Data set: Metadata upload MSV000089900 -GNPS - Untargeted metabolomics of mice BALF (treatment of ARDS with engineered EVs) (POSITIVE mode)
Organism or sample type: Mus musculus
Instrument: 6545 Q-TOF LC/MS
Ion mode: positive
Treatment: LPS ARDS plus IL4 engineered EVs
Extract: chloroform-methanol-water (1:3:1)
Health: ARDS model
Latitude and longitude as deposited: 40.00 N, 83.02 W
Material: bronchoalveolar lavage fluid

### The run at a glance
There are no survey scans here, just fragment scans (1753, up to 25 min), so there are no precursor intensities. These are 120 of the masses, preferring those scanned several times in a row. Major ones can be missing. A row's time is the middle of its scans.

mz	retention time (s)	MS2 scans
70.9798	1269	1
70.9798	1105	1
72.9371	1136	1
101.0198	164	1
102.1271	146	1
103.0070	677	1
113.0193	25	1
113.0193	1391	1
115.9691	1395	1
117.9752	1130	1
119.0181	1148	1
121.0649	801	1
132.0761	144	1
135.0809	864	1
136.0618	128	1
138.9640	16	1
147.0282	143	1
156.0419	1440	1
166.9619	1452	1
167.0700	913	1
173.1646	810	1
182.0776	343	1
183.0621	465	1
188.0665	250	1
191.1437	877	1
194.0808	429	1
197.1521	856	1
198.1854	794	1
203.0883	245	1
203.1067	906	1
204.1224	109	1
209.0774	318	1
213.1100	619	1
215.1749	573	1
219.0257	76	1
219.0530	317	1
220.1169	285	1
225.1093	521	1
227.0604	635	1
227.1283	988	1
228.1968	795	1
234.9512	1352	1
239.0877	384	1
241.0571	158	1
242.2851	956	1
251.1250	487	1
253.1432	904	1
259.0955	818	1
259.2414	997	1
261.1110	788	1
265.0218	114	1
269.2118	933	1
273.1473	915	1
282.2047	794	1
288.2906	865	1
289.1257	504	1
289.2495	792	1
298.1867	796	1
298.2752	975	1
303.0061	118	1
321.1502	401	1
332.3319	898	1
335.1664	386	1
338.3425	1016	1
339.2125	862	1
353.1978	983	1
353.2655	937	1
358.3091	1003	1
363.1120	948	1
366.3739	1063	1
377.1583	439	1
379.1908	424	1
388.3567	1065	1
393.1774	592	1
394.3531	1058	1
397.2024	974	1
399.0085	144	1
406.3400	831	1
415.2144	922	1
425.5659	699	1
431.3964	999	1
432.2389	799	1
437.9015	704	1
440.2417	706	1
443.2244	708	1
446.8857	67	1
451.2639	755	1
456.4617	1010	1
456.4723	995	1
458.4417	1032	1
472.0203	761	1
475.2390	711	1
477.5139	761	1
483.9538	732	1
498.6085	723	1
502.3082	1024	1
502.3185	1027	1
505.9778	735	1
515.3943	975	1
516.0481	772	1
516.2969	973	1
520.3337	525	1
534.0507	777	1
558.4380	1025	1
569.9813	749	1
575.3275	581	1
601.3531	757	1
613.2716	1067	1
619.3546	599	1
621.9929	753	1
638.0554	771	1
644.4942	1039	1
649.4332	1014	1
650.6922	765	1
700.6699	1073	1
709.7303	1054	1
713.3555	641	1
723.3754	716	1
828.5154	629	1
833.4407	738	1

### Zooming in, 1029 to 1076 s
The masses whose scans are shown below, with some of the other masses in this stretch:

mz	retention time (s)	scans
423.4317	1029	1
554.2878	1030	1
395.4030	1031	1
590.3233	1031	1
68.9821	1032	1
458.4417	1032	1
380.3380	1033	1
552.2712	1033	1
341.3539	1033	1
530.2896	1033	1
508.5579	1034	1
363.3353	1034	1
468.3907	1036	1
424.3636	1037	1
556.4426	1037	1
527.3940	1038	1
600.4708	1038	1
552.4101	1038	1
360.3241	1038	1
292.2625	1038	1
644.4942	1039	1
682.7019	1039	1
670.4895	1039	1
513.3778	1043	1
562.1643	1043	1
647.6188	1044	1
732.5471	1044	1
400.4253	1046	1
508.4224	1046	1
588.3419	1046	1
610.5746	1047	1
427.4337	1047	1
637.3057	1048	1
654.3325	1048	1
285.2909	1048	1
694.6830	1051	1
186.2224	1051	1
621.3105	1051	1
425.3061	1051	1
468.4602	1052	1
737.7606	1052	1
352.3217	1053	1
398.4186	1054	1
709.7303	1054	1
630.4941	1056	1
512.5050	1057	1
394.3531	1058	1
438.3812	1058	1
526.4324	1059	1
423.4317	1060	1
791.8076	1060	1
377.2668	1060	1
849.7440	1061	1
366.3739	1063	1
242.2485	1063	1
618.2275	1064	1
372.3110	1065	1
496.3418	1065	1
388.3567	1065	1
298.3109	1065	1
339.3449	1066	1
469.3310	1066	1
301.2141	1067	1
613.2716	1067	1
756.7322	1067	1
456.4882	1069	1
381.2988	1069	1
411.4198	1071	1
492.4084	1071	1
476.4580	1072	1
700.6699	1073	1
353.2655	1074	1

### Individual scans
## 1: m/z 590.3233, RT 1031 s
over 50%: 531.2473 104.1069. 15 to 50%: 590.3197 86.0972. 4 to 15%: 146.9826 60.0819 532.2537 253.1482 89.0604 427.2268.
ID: Tentatively the lipid LPC 22:6 (C30H50NO7P, [M+Na]+). (p = 0.66).
Annotated peaks:
60.0819: C3H10N+
86.0972: C5H12N+
104.1069: C5H14NO+
531.2473: C27H41NaO7P+
590.3197: C30H50NNaO7P+ (precursor)

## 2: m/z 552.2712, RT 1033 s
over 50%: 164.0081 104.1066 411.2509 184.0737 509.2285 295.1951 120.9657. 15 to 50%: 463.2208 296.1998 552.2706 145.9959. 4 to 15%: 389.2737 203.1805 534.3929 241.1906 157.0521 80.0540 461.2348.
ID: Best ion formula, uncertain: C26H44NNaO8P+. (p = 0.89). Likely class: Glycerophospholipids. This scan alone may not settle the call.
Annotated peaks:
104.1066: C5H14NO+
145.9959: C2H6NNaO3P+
164.0081: C2H8NNaO4P+
203.1805: C15H23+
509.2285: C24H39NaO8P+
552.2706: C26H44NNaO8P+ (precursor)

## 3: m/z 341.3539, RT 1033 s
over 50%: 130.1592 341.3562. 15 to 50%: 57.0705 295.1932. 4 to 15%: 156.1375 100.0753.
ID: Ion C21H45N2O+, likely [M+H]+ of C21H44N2O; structure open. (p = 0.97). Likely class: Organic carbonic acids and derivatives.
Annotated peaks:
57.0705: C4H9+
100.0753: C5H10NO+
130.1592: C8H20N+
156.1375: C9H18NO+
Candidates for C21H44N2O [M+H]+, with the chance of each:
1,1-dibutyl-3-dodecylurea, CCCCCCCCCCCCNC(=O)N(CCCC)CCCC 0.48
something else 0.52

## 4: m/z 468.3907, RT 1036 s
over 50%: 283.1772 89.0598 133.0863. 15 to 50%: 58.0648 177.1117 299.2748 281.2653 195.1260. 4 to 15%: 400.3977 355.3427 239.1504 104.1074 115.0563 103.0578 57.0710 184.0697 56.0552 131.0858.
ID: The ion is C24H54NO7+. (p = 0.95). Likely class: Organooxygen compounds.
Annotated peaks:
57.0710: C4H9+
131.0858: C10H11+
283.1772: C12H27O7+

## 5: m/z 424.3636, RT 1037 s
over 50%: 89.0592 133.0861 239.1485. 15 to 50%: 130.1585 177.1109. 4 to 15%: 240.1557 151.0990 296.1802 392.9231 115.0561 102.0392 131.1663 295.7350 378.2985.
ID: The ion is C22H50NO6+. (p = 0.98). Likely class: Organooxygen compounds.
Annotated peaks:
239.1485: C10H23O6+

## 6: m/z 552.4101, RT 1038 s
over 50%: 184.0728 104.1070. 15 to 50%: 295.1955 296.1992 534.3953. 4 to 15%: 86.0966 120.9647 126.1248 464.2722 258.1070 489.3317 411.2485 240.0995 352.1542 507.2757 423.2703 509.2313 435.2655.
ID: Precursor loses H2O to 534.3953.

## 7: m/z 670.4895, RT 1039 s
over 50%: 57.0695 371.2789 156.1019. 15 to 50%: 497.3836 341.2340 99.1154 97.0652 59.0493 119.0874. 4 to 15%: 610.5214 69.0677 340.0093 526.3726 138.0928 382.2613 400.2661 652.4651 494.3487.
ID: Not annotated.

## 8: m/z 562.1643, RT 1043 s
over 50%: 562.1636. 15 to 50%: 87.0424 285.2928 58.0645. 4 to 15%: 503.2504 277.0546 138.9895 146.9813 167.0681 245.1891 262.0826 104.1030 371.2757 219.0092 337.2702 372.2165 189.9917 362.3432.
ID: No confident match or formula.

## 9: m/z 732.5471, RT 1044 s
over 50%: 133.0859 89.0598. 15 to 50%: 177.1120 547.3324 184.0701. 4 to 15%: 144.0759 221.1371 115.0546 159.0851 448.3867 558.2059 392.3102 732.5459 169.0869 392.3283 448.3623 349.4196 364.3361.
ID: Ion C36H78NO13+, likely [M+NH4]+ of C36H74O13; structure open. (p = 0.75).
Annotated peaks:
89.0598: C4H9O2+
115.0546: C9H7+
133.0859: C6H13O3+
169.0869: C9H13O3+
177.1120: C8H17O4+
221.1371: C10H21O5+
392.3283: C28H42N+
547.3324: C24H51O13+
732.5459: C36H78NO13+ (precursor)
Candidates for C36H74O13 [M+NH4]+, with the chance of each:
CCCCCCCCCCCCOCCOCCOCCOCCOCCOCCOCCOCCOCCOCCOCCOCCO 0.43
something else 0.57

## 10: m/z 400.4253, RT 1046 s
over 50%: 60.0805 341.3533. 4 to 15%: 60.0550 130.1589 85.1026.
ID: Precursor loses C3H9N to 341.3533. Tentative formulas, best first: C24H54N3O+, score 0.22.

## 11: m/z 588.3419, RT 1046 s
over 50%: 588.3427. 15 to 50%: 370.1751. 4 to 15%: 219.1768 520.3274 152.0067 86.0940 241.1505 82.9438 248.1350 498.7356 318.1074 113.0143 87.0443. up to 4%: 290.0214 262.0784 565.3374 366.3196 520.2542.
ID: Not annotated.

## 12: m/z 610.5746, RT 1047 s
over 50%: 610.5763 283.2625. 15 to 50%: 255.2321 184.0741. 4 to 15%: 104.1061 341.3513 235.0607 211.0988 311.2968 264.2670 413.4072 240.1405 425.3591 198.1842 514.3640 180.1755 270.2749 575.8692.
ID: Best ion formula, uncertain: C38H76NO4+. (p = 0.58).
Annotated peaks:
104.1061: C5H14NO+
180.1755: C12H22N+
198.1842: C12H24NO+
255.2321: C16H31O2+
264.2670: C18H34N+
283.2625: C18H35O2+
311.2968: C20H39O2+
425.3591: C26H49O4+
610.5763: C38H76NO4+ (precursor)
Candidates for C38H76NO4 [M]+, with the chance of each:
bis(2-hexadecanoyloxyethyl)-dimethylazanium, CCCCCCCCCCCCCCCC(=O)OCC[N+](C)(C)CCOC(=O)CCCCCCCCCCCCCCC 0.14
something else 0.86

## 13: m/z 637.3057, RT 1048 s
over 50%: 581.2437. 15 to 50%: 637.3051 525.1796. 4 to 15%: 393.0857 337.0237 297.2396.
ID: Best ion formula, uncertain: C33H51O8P2+. Another ion of the same compound would help confirm this. (p = 0.76).
Annotated peaks:
297.2396: C18H33O3+
393.0857: C15H23O8P2+
525.1796: C25H35O8P2+
581.2437: C29H43O8P2+
637.3051: C33H51O8P2+ (precursor)

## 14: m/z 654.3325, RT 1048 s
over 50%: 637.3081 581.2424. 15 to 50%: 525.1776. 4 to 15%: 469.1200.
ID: [M+NH4]+ of C33H50O8P2; best candidate, uncertain: CC(C)(C)c1ccc(OP2(=O)OCC3(CO2)COP(=O)(Oc2ccc(C(C)(C)C)cc2C(C)(C)C)OC3)c(C(C)(C)C)c1. (p = 0.61).
Annotated peaks:
469.1200: C21H27O8P2+
525.1776: C25H35O8P2+
581.2424: C29H43O8P2+
637.3081: C33H51O8P2+
Candidates for C33H50O8P2 [M+NH4]+, with the chance of each:
CC(C)(C)c1ccc(OP2(=O)OCC3(CO2)COP(=O)(Oc2ccc(C(C)(C)C)cc2C(C)(C)C)OC3)c(C(C)(C)C)c1 0.61
something else 0.39

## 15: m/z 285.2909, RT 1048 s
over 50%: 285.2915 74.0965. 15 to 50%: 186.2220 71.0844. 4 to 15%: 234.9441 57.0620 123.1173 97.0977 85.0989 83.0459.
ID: Ion C17H37N2O+, likely [M+H]+ of C17H36N2O; structure open. (p = 0.94). Likely class: Organic carbonic acids and derivatives.
Annotated peaks:
71.0844: C5H11+
74.0965: C4H12N+
123.1173: C9H15+
186.2220: C12H28N+
285.2915: C17H37N2O+ (precursor)
Candidates for C17H36N2O [M+H]+, with the chance of each:
1-butyl-3-dodecylurea, CCCCCCCCCCCCNC(=O)NCCCC 0.19
something else 0.81

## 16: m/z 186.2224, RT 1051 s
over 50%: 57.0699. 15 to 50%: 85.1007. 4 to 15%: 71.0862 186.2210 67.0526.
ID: The ion is C12H28N+. (p = 1.00). Likely class: Organonitrogen compounds.
Annotated peaks:
57.0699: C4H9+
71.0862: C5H11+
85.1007: C6H13+
186.2210: C12H28N+ (precursor)

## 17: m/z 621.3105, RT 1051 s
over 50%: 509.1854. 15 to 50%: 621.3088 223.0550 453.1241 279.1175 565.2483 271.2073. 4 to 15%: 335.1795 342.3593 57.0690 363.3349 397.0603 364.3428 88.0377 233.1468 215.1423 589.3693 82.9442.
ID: Ion C33H51O7P2+, likely [M+H]+ of C33H50O7P2; structure open. (p = 0.90).
Annotated peaks:
57.0690: C4H9+
215.1423: C15H19O+
271.2073: C19H27O+
279.1175: C22H15+
397.0603: C17H19O7P2+
453.1241: C21H27O7P2+
509.1854: C25H35O7P2+
565.2483: C29H43O7P2+
621.3088: C33H51O7P2+ (precursor)

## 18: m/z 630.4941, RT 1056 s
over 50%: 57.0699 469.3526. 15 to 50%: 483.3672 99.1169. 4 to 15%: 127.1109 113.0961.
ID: Ion C35H68NO8+, likely [M+NH4]+ of C35H64O8; structure open. (p = 0.96).
Annotated peaks:
57.0699: C4H9+
99.1169: C7H15+
113.0961: C7H13O+
127.1109: C8H15O+
469.3526: C27H49O6+
483.3672: C28H51O6+
Candidates for C35H64O8 [M+NH4]+, with the chance of each:
CCCCC(CC)C(=O)OCC(COC(=O)C(CC)CCC)(COC(=O)C(CC)CCC)COC(=O)C(CC)CCCC (in silico) 0.09
[2,2-bis(heptanoyloxymethyl)-3-octanoyloxypropyl] octanoate, CCCCCCCC(=O)OCC(COC(=O)CCCCCC)(COC(=O)CCCCCC)COC(=O)CCCCCCC 0.08
something else 0.83

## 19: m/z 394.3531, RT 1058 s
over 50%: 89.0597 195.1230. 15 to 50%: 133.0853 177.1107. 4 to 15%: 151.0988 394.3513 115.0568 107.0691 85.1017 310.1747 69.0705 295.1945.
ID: Ion C21H48NO5+, likely [M+NH4]+ of C21H44O5; structure open. (p = 0.96). Likely class: Organooxygen compounds.
Annotated peaks:
69.0705: C5H9+
85.1017: C6H13+
107.0691: C4H11O3+
195.1230: C8H19O5+
394.3513: C21H48NO5+ (precursor)
Candidates for C21H44O5 [M+NH4]+, with the chance of each:
2-[2-[2-(2-tridecoxyethoxy)ethoxy]ethoxy]ethanol, CCCCCCCCCCCCCOCCOCCOCCOCCO 0.13
2-[2-[2-(2-tridecan-7-yloxyethoxy)ethoxy]ethoxy]ethanol, CCCCCCC(CCCCCC)OCCOCCOCCOCCO 0.06
CCCCCCCCCCCC(C)OCCOCCOCCOCCO (in silico) 0.04
something else 0.77

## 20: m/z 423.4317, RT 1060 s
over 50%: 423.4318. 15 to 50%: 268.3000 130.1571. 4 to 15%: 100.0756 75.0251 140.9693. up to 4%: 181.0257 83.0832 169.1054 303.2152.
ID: Ion C27H55N2O+, likely [M+H]+ of C27H54N2O; structure open. This scan alone may not settle the call. (p = 0.83).
Annotated peaks:
100.0756: C5H10NO+
130.1571: C8H20N+
268.3000: C18H38N+
423.4318: C27H55N2O+ (precursor)
Candidates for C27H54N2O [M+H]+, with the chance of each:
CCCCCCCCC=CCCCCCCCCNC(=O)NCCCCCCCC (in silico) 0.18
something else 0.82

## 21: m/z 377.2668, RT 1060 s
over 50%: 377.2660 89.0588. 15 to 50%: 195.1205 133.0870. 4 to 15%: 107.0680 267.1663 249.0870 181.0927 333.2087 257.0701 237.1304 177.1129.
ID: Likely the lipid MG 18:2 (C21H38O4, [M+Na]+). Another ion of the same compound would help confirm this. (p = 0.77)

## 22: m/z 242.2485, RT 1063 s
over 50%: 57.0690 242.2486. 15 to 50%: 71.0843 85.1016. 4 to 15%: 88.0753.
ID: The ion is C15H32NO+. (p = 1.00).
Annotated peaks:
57.0690: C4H9+
71.0843: C5H11+
85.1016: C6H13+
88.0753: C4H10NO+
242.2486: C15H32NO+ (precursor)

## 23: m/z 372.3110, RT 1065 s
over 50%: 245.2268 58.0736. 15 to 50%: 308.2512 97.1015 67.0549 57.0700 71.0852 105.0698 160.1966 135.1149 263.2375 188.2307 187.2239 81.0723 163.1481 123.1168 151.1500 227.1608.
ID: Comes out with scan 21, and together they fit one molecule, C21H38O4, as [M+Na]+ there and [M+NH4]+ here. That would make the ion C21H42NO4+.
Annotated peaks:
57.0700: C4H9+
67.0549: C5H7+
71.0852: C5H11+
97.1015: C7H13+
105.0698: C8H9+
123.1168: C9H15+
135.1149: C10H15+
163.1481: C12H19+
245.2268: C18H29+
263.2375: C18H31O+

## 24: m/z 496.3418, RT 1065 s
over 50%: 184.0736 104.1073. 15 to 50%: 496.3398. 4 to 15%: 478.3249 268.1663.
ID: Lipid LPC 16:0 (C24H51NO7P, [M]+), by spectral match.
Annotated peaks:
104.1073: C5H14NO+
478.3249: C24H49NO6P+
496.3398: C24H51NO7P+ (precursor)

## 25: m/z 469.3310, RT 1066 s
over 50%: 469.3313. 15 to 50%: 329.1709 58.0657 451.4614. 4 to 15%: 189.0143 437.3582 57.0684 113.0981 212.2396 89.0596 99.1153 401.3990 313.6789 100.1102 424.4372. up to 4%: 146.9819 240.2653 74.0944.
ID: Not annotated.

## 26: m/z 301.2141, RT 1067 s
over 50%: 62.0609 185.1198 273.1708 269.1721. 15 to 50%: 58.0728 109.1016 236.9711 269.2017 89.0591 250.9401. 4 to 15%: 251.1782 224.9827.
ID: Not annotated.

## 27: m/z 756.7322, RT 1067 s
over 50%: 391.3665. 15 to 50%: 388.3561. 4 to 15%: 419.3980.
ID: Tentative formulas, best first: C49H94N3O2+, score 0.57. If C49H94N3O2+: peaks explained: 419.3980 C27H51N2O+, 391.3665 C25H47N2O+, 388.3561 C26H46NO+.

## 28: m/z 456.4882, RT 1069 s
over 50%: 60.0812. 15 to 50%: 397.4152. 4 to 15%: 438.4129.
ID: Precursor loses C3H9N to 397.4152. Tentative formulas, best first: C28H62N3O+, score 0.10.

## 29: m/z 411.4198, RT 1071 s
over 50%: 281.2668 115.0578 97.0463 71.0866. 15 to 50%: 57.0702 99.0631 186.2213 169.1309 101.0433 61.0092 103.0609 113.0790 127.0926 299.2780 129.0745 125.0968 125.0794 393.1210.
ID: No confident match or formula.

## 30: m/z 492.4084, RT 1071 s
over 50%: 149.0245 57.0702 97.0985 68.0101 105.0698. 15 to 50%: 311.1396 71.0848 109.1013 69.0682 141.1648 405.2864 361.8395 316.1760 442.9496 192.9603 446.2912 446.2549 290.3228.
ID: No annotation.

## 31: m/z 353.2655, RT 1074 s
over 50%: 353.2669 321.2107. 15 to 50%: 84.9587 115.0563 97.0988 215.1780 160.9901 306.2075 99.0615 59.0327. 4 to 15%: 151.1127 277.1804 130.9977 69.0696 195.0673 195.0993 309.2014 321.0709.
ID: No annotation.

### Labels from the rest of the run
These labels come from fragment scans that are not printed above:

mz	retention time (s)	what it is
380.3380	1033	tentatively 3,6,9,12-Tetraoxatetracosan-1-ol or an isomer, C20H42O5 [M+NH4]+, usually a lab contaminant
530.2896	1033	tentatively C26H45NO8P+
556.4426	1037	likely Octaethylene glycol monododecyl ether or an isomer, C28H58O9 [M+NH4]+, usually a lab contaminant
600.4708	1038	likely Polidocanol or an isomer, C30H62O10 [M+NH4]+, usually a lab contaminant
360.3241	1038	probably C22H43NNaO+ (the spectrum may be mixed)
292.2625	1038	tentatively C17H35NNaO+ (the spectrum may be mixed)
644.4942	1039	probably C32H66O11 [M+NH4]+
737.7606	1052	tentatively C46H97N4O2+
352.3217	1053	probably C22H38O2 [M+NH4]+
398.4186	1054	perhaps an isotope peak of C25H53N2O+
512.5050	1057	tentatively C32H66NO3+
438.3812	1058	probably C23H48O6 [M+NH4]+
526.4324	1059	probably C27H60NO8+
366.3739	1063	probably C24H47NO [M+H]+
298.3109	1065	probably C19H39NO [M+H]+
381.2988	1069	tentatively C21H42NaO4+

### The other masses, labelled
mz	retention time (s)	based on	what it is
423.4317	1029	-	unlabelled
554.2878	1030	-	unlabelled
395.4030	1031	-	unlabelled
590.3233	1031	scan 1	tentatively LPC 22:6, C30H50NO7P [M+Na]+
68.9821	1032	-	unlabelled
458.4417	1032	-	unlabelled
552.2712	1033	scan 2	tentatively C26H44NNaO8P+
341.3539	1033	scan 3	probably C21H44N2O [M+H]+
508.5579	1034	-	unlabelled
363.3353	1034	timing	probably [M+Na]+ of the molecule that gives 341.3539 (C21H44N2O)
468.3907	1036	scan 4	C24H54NO7+
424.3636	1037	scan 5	C22H50NO6+
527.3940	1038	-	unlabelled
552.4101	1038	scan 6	unlabelled
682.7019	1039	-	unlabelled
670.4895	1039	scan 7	unlabelled
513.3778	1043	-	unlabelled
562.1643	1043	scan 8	unlabelled
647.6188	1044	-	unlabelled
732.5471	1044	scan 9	probably C36H74O13 [M+NH4]+
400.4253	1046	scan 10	unlabelled
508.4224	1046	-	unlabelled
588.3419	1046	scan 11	unlabelled
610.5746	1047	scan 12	tentatively C38H76NO4+
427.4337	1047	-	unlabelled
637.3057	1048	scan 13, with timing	probably [M+H]+ of the molecule that gives 654.3325 (C33H50O8P2), usually a lab contaminant
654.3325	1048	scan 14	tentatively CC(C)(C)c1ccc(OP2(=O)OCC3(CO2)COP(=O)(Oc2ccc(C(C)(C)C)cc2C(C)(C)C)OC3)c(C(C)(C)C)c1, C33H50O8P2 [M+NH4]+, usually a lab contaminant
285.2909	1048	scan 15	probably C17H36N2O [M+H]+
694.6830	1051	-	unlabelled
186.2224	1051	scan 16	C12H28N+
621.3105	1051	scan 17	probably C33H50O7P2 [M+H]+
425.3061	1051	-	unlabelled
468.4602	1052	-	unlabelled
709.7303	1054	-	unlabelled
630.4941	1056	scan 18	probably C35H64O8 [M+NH4]+
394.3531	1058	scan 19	probably C21H44O5 [M+NH4]+
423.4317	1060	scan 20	probably C27H54N2O [M+H]+
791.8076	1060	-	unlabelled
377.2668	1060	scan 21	likely MG 18:2, C21H38O4 [M+Na]+
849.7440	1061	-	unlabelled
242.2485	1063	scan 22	C15H32NO+
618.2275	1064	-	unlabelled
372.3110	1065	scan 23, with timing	probably [M+NH4]+ of the molecule that gives 377.2668 (likely MG 18:2)
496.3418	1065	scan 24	putatively LPC 16:0, C24H51NO7P [M]+
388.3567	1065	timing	probably [M+Na]+ of the molecule that gives 366.3739 (C24H47NO)
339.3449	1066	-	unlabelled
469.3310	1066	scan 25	unlabelled
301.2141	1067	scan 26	unlabelled
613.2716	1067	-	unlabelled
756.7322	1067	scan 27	unlabelled
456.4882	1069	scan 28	unlabelled
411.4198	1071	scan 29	unlabelled
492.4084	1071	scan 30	unlabelled
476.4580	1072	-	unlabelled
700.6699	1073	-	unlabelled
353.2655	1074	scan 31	unlabelled

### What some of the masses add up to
- At 1033 s, 2 masses probably come from one molecule, C21H44N2O: 341.3539 [M+H]+ and 363.3353 [M+Na]+.
- At 1048 s, 2 masses probably come from one molecule, tentatively CC(C)(C)c1ccc(OP2(=O)OCC3(CO2)COP(=O)(Oc2ccc(C(C)(C)C)cc2C(C)(C)C)OC3)c(C(C)(C)C)c1 (C33H50O8P2), usually a lab contaminant: 654.3325 [M+NH4]+ and 637.3057 [M+H]+.
- At 1060 s, 2 masses probably come from one molecule, likely MG 18:2 (C21H38O4): 377.2668 [M+Na]+ and 372.3110 [M+NH4]+.
- At 1063 s, 2 masses probably come from one molecule, C24H47NO: 366.3739 [M+H]+ and 388.3567 [M+Na]+.